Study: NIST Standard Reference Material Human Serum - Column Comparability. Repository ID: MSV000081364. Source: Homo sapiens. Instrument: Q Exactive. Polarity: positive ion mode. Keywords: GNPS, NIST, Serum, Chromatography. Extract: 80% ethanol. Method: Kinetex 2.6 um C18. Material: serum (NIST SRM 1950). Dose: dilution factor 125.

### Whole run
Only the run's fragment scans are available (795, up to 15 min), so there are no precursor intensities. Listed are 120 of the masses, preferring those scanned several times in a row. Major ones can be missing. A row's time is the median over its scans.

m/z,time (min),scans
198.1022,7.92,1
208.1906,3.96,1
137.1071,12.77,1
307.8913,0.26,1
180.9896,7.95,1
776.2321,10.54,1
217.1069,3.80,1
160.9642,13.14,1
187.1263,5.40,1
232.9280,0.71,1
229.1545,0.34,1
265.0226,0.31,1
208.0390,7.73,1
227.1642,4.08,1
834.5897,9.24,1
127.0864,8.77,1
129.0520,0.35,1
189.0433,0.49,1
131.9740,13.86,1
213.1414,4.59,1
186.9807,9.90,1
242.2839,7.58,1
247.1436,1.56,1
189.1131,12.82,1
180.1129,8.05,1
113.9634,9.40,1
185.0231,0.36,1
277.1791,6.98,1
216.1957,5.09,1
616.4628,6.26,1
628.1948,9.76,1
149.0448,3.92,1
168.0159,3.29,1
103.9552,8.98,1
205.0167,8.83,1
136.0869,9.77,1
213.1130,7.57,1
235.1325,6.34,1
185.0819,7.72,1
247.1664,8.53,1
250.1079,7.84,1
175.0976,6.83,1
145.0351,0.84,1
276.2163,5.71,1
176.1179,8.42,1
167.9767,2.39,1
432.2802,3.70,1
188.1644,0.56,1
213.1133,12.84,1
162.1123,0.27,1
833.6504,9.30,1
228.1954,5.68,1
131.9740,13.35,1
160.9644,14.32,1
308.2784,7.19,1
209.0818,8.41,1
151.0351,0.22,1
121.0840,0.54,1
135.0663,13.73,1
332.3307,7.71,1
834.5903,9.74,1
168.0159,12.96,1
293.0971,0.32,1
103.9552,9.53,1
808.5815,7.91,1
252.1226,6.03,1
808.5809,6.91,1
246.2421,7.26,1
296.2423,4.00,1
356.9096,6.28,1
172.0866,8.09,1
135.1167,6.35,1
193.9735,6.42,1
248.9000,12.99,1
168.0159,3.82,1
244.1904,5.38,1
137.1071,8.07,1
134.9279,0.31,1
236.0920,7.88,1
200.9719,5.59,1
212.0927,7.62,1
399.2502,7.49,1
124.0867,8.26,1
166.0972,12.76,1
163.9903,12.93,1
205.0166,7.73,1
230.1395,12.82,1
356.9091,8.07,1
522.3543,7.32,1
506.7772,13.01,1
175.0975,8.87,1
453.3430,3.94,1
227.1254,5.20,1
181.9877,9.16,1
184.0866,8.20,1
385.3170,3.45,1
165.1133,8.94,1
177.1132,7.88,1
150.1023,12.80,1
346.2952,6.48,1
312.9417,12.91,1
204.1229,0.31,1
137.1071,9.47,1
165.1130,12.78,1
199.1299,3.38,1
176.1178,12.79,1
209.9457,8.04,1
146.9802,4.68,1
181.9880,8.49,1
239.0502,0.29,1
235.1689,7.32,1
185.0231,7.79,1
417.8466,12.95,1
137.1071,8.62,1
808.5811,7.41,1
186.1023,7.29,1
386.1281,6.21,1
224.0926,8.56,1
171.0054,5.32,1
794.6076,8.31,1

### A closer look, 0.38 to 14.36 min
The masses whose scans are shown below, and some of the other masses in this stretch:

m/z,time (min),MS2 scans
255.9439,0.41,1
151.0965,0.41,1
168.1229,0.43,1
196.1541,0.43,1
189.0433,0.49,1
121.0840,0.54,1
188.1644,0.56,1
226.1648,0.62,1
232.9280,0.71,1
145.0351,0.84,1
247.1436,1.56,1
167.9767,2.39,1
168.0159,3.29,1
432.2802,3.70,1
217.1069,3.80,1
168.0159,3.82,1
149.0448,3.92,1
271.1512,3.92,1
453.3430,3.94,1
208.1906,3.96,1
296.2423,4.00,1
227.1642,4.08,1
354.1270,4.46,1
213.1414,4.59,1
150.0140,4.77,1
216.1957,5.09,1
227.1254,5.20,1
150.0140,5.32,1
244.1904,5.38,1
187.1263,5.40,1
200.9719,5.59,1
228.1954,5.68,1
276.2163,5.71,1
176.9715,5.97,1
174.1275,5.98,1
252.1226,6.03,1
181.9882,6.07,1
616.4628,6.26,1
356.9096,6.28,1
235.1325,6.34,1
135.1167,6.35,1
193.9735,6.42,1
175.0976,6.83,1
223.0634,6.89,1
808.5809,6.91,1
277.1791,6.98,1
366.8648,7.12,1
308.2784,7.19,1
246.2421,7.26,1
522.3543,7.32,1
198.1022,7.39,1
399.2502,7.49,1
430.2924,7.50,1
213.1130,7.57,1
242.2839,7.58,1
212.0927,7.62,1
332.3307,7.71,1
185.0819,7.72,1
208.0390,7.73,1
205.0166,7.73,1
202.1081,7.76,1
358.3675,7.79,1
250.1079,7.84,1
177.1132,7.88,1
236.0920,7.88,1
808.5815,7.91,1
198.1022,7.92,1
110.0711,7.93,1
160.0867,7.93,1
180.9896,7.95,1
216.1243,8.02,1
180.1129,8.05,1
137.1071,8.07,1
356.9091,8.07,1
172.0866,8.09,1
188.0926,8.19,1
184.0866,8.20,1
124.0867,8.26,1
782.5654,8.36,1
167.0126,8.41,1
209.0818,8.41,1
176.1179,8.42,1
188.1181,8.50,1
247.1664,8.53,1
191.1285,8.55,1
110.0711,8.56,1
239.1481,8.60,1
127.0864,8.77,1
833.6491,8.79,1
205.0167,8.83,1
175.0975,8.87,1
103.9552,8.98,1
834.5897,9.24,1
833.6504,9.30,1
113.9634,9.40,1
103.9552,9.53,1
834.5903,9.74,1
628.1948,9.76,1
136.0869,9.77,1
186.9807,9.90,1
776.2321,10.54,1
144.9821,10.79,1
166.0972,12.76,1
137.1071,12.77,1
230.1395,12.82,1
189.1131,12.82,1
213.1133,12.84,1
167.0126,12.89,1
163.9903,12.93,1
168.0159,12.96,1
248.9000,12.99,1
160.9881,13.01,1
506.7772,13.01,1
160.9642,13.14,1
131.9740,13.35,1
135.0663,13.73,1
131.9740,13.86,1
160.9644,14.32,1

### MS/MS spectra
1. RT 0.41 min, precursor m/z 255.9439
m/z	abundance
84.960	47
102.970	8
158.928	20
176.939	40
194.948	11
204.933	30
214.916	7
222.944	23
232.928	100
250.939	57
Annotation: Reads as inorganic or metal-containing ion. Confidence 0.80.

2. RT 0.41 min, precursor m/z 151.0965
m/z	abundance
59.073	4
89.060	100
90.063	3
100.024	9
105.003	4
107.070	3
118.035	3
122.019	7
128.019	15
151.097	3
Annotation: Likely Triethylene glycol, OCCOCCOCCO (C6H14O4, [M+H]+). Confidence 0.79.
Possible structures for C6H14O4 [M+H]+ (probability): 0.79 Triethylene glycol, OCCOCCOCCO; 0.21 something else
Fragment ions: 89.060: C4H9O2+ (*CCOCCO); 151.097: C6H15O4+ (precursor)

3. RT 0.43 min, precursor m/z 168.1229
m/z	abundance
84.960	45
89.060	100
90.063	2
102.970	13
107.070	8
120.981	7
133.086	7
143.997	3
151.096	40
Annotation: Comes out with scan 2, and the two masses fit one molecule, C6H14O4, as [M+H]+ there and [M+NH4]+ here. Likely Triethylene glycol, OCCOCCOCCO (C6H14O4, [M+NH4]+). Confidence 0.81. Likely class: Organooxygen compounds.
Possible structures for C6H14O4 [M+NH4]+ (probability): 0.81 Triethylene glycol, OCCOCCOCCO; 0.19 something else
Fragment ions: 89.060: C4H9O2+ (*CCOCCO); 107.070: C4H11O3+ (*OCCOCCO); 133.086: C6H13O3+ (loss of H2O + NH3); 151.096: C6H15O4+ (loss of NH3)

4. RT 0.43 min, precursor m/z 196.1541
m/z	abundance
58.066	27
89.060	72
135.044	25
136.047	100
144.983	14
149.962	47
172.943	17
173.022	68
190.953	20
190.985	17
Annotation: Best ion formula, uncertain: C8H22NO4+. This scan alone may not settle the call.

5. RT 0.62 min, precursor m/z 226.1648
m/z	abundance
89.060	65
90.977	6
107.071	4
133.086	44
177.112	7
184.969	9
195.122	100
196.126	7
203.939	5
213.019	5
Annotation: Tentatively COCCOCCOCCOCCO (C9H20O5, [M+NH4]+). Confidence 0.67. Likely class: Organooxygen compounds.
Possible structures for C9H20O5 [M+NH4]+ (probability): 0.67 COCCOCCOCCOCCO; 0.33 something else
Fragment ions: 89.060: C4H9O2+; 107.071: C4H11O3+ (loss of C5H13NO2); 133.086: C6H13O3+; 177.112: C8H17O4+; 195.122: C8H19O5+ (loss of CH5N)

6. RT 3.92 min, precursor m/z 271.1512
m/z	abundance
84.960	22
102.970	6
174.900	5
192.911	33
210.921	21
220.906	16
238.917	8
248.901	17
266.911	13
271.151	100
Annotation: Reads as inorganic or metal-containing ion. Confidence 0.80.

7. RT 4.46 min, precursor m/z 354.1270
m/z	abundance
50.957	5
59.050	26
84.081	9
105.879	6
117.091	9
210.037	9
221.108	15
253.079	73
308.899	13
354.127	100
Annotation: Ion C19H20N3O2S+, likely [M+H]+ of C19H19N3O2S; structure open. Confidence 0.84. Likely class: Benzothiazepines.
Possible structures for C19H19N3O2S [M+H]+ (probability): 0.15 O=C(O)CN1CCN(C2=Nc3ccccc3Sc3ccccc32)CC1 (in silico); 0.85 something else
Fragment ions: 59.050: C3H7O+; 84.081: C5H10N+; 117.091: C6H13O2+; 210.037: C13H8NS+ (loss of C6H12N2O2); 221.108: C15H13N2+ (loss of C4H7NO2S); 253.079: C15H13N2S+ (loss of C4H7NO2); 354.127: C19H20N3O2S+ (precursor)

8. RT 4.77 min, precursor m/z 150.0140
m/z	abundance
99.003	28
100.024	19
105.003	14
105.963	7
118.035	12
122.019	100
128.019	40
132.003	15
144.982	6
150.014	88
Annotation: Losses from the precursor: H2O to 132.003, CO to 122.019.

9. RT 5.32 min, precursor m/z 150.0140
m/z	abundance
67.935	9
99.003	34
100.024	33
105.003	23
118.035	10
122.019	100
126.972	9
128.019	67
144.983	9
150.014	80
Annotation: Losses from the precursor: CO to 122.019.

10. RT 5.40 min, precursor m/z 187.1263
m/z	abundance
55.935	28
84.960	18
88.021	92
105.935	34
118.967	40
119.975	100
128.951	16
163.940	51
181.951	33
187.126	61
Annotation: Reads as inorganic or metal-containing ion. Confidence 0.80.

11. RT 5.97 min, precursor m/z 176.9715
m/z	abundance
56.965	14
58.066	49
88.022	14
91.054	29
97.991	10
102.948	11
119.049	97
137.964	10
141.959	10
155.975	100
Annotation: Unknown.

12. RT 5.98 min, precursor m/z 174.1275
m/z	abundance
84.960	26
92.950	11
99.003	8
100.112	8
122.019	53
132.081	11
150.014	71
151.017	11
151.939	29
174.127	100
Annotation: Best ion formula, uncertain: C12H16N+. This scan alone may not settle the call.

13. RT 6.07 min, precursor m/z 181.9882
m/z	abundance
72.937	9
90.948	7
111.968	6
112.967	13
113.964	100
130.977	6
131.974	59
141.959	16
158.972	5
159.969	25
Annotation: Reads as inorganic or metal-containing ion. Confidence 0.80.

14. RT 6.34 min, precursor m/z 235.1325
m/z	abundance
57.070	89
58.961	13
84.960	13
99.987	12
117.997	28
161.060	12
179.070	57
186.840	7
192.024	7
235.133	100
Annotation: Ion C14H19O3+, likely [M+H]+ of C14H18O3; structure open. Confidence 0.87.
Fragment ions: 57.070: C4H9+ (loss of C10H10O3); 161.060: C10H9O2+ (loss of C4H10O); 179.070: C10H11O3+ (loss of C4H8); 235.133: C14H19O3+ (precursor)

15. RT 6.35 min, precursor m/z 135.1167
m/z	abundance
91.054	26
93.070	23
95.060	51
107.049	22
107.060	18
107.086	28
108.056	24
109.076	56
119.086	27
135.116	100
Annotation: The ion is C10H15+.

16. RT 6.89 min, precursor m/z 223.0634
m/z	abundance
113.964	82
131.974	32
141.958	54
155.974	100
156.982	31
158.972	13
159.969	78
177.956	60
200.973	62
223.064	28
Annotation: Reads as inorganic or metal-containing ion. Confidence 0.80.

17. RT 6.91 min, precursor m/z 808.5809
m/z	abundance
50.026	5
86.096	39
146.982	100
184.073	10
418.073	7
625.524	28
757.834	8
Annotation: Ion C44H84NNaO8P+, likely [M+Na]+ of C44H84NO8P; structure open. Confidence 0.83. Likely class: Glycerophospholipids.
Fragment ions: 86.096: C5H12N+; 146.982: C2H5NaO4P+

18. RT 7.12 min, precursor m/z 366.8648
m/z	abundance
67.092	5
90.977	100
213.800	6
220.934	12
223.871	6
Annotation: Reads as inorganic or metal-containing ion. Confidence 0.65.

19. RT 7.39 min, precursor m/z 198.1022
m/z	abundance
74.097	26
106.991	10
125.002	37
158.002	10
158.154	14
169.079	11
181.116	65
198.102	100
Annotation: Unknown.

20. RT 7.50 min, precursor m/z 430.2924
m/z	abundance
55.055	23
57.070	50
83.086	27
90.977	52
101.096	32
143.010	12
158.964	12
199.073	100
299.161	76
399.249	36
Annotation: Best ion formula, uncertain: C19H45NO7P+. Confidence 0.61.
Fragment ions: 55.055: C4H7+; 57.070: C4H9+; 83.086: C6H11+; 101.096: C6H13O+; 143.010: C2H8O5P+; 199.073: C6H16O5P+; 299.161: C12H28O6P+ (loss of C7H17NO); 399.249: C18H40O7P+ (loss of CH5N)

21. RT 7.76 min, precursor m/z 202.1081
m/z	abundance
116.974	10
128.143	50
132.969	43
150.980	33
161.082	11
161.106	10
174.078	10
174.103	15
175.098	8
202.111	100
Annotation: Losses from the precursor: HCN to 175.098, C2H4 to 174.078.

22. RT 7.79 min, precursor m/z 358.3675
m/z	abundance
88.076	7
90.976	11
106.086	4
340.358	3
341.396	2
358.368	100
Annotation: The ion is C22H48NO2+. Confidence 0.96.
Fragment ions: 88.076: C4H10NO+; 106.086: C4H12NO2+; 340.358: C22H46NO+ (loss of H2O); 358.368: C22H48NO2+ (precursor)

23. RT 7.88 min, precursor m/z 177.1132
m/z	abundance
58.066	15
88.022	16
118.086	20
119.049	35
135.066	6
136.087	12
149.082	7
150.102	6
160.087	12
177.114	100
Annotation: Best ion formula, uncertain: C9H13N4+. Another ion of the same compound would help confirm this. Confidence 0.83.
Fragment ions: 58.066: C3H8N+ (loss of C6H5N3); 135.066: C6H7N4+ (loss of C3H6); 136.087: C7H10N3+ (loss of C2H3N); 149.082: C7H9N4+ (loss of C2H4); 150.102: C8H12N3+ (loss of HCN); 160.087: C9H10N3+ (loss of NH3); 177.114: C9H13N4+ (precursor)

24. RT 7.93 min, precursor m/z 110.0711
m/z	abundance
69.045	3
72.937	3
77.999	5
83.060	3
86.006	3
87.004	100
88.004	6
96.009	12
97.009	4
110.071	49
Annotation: Ion C5H8N3+, likely [M+H]+ of C5H7N3; structure open. Much of the strong signal is not assigned to this ion.

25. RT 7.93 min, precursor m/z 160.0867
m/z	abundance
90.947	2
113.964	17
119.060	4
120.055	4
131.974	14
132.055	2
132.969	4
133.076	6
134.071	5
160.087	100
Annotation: Ion C9H10N3+, likely [M+H]+ of C9H9N3; structure open.

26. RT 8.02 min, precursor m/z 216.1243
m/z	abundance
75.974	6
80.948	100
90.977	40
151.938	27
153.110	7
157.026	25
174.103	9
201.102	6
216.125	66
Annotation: Best ion formula, uncertain: C11H14N5+. Another ion of the same compound would help confirm this. Much of the strong signal is not assigned to this ion.

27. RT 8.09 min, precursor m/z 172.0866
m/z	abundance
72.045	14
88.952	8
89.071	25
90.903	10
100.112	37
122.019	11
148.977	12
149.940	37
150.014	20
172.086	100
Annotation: Best ion formula, uncertain: C10H10N3+. Another ion of the same compound would help confirm this.

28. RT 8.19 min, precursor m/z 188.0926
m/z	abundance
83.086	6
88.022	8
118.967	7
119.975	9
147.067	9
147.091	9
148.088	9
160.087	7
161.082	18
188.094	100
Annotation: Losses from the precursor: HCN to 161.082.

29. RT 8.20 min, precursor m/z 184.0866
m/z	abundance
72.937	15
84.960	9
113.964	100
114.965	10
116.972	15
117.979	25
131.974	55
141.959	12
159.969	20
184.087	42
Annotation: Reads as inorganic or metal-containing ion. Confidence 0.80.

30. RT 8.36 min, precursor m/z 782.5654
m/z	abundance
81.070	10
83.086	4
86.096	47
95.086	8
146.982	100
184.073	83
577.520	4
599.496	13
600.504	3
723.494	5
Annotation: Ion C42H82NNaO8P+, likely [M+Na]+ of C42H82NO8P; structure open. Confidence 0.74. Likely class: Glycerophospholipids.
Fragment ions: 81.070: C6H9+; 83.086: C6H11+; 86.096: C5H12N+; 95.086: C7H11+; 146.982: C2H5NaO4P+; 723.494: C39H73NaO8P+ (loss of C3H9N)

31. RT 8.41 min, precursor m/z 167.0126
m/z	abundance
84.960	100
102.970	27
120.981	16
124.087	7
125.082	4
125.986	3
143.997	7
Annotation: Reads as inorganic or metal-containing ion. Confidence 0.80.

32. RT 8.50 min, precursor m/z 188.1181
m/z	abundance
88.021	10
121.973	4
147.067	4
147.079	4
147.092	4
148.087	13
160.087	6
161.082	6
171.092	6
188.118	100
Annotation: Best ion formula, uncertain: C11H14N3+. Confidence 0.88.
Fragment ions: 147.079: C8H9N3+•; 147.092: C9H11N2+ (loss of C2H3N); 148.087: C8H10N3+ (loss of C3H4); 160.087: C9H10N3+ (loss of C2H4); 171.092: C11H11N2+ (loss of NH3); 188.118: C11H14N3+ (precursor)

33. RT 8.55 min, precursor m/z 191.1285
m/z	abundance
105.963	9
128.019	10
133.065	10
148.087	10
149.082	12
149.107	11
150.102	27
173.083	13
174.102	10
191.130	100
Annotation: Best ion formula, uncertain: C10H15N4+. Another ion of the same compound would help confirm this.

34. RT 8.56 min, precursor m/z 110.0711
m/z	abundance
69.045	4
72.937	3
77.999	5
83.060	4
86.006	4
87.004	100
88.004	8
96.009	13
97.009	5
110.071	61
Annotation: Ion C5H8N3+, likely [M+H]+ of C5H7N3; structure open. Much of the strong signal is not assigned to this ion.

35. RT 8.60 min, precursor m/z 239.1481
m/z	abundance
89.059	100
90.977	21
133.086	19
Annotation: Likely pentaethylene glycol, OCCOCCOCCOCCOCCO (C10H22O6, [M+H]+). Confidence 0.77. Likely class: Organooxygen compounds. This scan alone may not settle the call.
Possible structures for C10H22O6 [M+H]+ (probability): 0.77 pentaethylene glycol, OCCOCCOCCOCCOCCO; 0.23 something else
Fragment ions: 89.059: C4H9O2+ (*CCOCCO); 133.086: C6H13O3+ (*CCOCCOCCO)

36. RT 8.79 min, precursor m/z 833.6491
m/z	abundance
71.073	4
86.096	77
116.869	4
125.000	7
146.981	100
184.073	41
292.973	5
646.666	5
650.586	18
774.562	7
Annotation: A weak lead: SM 42:3;O2, C47H91N2O6P, [M+Na]+. Confidence 0.67.
Fragment ions: 86.096: C5H12N+; 146.981: C2H5NaO4P+

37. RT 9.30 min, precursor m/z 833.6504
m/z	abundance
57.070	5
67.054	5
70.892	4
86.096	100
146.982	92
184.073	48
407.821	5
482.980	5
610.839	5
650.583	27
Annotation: A weak lead: SM 42:3;O2, C47H91N2O6P, [M+Na]+. Confidence 0.68.
Fragment ions: 57.070: C4H9+; 67.054: C5H7+; 86.096: C5H12N+; 146.982: C2H5NaO4P+

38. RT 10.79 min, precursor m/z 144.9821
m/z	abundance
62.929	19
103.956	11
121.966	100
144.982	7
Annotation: Reads as inorganic or metal-containing ion. Confidence 0.80.

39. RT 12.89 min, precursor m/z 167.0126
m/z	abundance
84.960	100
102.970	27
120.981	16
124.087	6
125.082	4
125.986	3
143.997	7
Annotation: Reads as inorganic or metal-containing ion. Confidence 0.80.

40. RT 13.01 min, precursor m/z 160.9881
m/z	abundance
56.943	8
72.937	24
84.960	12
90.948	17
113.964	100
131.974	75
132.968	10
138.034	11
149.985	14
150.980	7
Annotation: Reads as inorganic or metal-containing ion. Confidence 0.80.

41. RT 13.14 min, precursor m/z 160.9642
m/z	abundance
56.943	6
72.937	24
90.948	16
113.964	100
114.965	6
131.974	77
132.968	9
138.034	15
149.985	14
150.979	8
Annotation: Reads as inorganic or metal-containing ion. Confidence 0.80.

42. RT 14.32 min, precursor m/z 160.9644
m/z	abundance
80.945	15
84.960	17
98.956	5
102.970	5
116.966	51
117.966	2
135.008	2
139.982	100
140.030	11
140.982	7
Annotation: Reads as inorganic or metal-containing ion. Confidence 0.80.

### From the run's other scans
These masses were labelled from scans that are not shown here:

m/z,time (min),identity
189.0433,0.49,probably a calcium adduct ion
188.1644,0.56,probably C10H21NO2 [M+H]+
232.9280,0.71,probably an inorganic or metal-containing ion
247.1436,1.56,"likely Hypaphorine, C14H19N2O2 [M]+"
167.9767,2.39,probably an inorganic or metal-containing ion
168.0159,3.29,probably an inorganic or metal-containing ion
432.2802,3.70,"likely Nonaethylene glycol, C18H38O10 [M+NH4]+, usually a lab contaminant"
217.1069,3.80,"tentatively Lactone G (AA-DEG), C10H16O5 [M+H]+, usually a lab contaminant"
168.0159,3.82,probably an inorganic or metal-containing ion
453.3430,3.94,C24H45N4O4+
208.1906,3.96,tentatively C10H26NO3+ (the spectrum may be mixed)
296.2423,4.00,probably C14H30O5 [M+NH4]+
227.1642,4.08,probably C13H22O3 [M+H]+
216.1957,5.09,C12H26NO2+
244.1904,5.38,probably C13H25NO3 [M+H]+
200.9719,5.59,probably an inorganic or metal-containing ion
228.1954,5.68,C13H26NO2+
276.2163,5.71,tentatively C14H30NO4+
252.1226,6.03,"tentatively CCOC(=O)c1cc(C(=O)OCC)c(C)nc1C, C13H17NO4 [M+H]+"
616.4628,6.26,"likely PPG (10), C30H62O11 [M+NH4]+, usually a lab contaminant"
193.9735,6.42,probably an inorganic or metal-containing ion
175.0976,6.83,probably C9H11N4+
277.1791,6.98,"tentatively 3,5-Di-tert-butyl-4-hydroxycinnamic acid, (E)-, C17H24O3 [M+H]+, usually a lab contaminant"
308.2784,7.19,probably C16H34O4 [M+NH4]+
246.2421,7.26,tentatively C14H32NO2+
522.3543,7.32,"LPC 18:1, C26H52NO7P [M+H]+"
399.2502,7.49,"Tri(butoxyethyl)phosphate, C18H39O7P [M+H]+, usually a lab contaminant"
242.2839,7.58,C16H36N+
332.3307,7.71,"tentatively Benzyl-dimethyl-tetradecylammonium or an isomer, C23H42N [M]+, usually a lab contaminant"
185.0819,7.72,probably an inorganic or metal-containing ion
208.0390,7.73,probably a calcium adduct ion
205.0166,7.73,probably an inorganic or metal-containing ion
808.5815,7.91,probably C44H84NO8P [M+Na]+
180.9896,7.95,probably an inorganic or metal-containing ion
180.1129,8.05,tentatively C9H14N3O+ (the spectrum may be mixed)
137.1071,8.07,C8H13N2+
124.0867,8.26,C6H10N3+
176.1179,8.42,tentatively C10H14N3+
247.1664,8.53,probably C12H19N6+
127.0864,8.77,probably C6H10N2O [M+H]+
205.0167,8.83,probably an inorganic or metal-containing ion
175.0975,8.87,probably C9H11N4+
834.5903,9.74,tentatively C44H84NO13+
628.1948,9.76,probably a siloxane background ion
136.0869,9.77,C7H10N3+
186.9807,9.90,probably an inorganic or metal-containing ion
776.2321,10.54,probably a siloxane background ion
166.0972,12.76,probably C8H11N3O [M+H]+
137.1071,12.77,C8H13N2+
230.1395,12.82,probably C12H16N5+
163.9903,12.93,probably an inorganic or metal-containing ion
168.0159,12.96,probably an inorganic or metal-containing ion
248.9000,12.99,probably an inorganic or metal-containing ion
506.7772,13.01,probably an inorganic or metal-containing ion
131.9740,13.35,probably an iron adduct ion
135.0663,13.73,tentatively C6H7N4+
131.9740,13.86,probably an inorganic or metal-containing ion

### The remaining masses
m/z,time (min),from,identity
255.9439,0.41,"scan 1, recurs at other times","probably an inorganic or metal-containing ion (perhaps background, or a peak's tail)"
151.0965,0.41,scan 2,"likely Triethylene glycol, C6H14O4 [M+H]+, usually a lab contaminant"
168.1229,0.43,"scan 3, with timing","probably [M+NH4]+ of the molecule that gives 151.0965 (likely Triethylene glycol), usually a lab contaminant"
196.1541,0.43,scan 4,tentatively C8H22NO4+
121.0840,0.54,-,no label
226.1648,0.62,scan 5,"tentatively COCCOCCOCCOCCO, C9H20O5 [M+NH4]+, usually a lab contaminant"
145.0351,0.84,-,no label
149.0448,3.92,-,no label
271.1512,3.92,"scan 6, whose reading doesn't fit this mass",no label
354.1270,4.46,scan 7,probably C19H19N3O2S [M+H]+
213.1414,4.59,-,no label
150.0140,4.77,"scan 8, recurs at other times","no label (perhaps background, or a peak's tail)"
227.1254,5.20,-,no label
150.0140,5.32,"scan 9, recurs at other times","no label (perhaps background, or a peak's tail)"
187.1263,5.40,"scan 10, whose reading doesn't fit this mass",no label
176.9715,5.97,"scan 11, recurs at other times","no label (perhaps background, or a peak's tail)"
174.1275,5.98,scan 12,tentatively C12H16N+
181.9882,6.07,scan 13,probably an inorganic or metal-containing ion
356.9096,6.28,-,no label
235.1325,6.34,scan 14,probably C14H18O3 [M+H]+
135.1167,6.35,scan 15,probably C10H15+
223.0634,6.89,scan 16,probably an inorganic or metal-containing ion
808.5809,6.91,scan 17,probably C44H84NO8P [M+Na]+
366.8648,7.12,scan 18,probably an inorganic or metal-containing ion
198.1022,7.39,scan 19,no label
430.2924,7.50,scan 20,tentatively C19H45NO7P+
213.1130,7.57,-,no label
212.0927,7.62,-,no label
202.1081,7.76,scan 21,no label
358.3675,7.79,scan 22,C22H48NO2+
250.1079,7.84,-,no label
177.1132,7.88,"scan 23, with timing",probably [M+NH4]+ of the molecule that gives 160.0867 (C9H9N3)
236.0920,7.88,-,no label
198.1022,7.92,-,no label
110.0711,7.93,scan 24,probably C5H7N3 [M+H]+ (the spectrum may be mixed)
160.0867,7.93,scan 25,probably C9H9N3 [M+H]+
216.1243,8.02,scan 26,tentatively C11H14N5+ (the spectrum may be mixed)
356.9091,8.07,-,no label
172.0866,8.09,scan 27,tentatively C10H10N3+
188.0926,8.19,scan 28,no label
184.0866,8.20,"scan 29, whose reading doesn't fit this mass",no label
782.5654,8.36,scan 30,probably C42H82NO8P [M+Na]+
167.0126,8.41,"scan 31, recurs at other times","probably an inorganic or metal-containing ion (perhaps background, or a peak's tail)"
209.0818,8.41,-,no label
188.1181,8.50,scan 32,tentatively C11H14N3+
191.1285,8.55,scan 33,tentatively C10H15N4+
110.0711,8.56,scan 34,probably C5H7N3 [M+H]+ (the spectrum may be mixed)
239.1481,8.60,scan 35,"likely pentaethylene glycol, C10H22O6 [M+H]+, usually a lab contaminant"
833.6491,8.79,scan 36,"tentatively SM 42:3;O2, C47H91N2O6P [M+Na]+"
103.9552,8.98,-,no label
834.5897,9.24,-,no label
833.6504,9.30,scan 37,"tentatively SM 42:3;O2, C47H91N2O6P [M+Na]+"
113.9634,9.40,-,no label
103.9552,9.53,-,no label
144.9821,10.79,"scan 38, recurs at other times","probably an inorganic or metal-containing ion (perhaps background, or a peak's tail)"
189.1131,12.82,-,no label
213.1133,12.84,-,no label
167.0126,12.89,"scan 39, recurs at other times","probably an inorganic or metal-containing ion (perhaps background, or a peak's tail)"
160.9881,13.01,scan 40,probably an inorganic or metal-containing ion
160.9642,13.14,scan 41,probably an inorganic or metal-containing ion
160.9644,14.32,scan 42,probably an inorganic or metal-containing ion

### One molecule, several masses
- At 0.41 min, 2 masses probably come from one molecule, likely Triethylene glycol (C6H14O4), usually a lab contaminant: 151.0965 [M+H]+ and 168.1229 [M+NH4]+.
- At 7.93 min, 2 masses probably come from one molecule, C9H9N3: 160.0867 [M+H]+ and 177.1132 [M+NH4]+.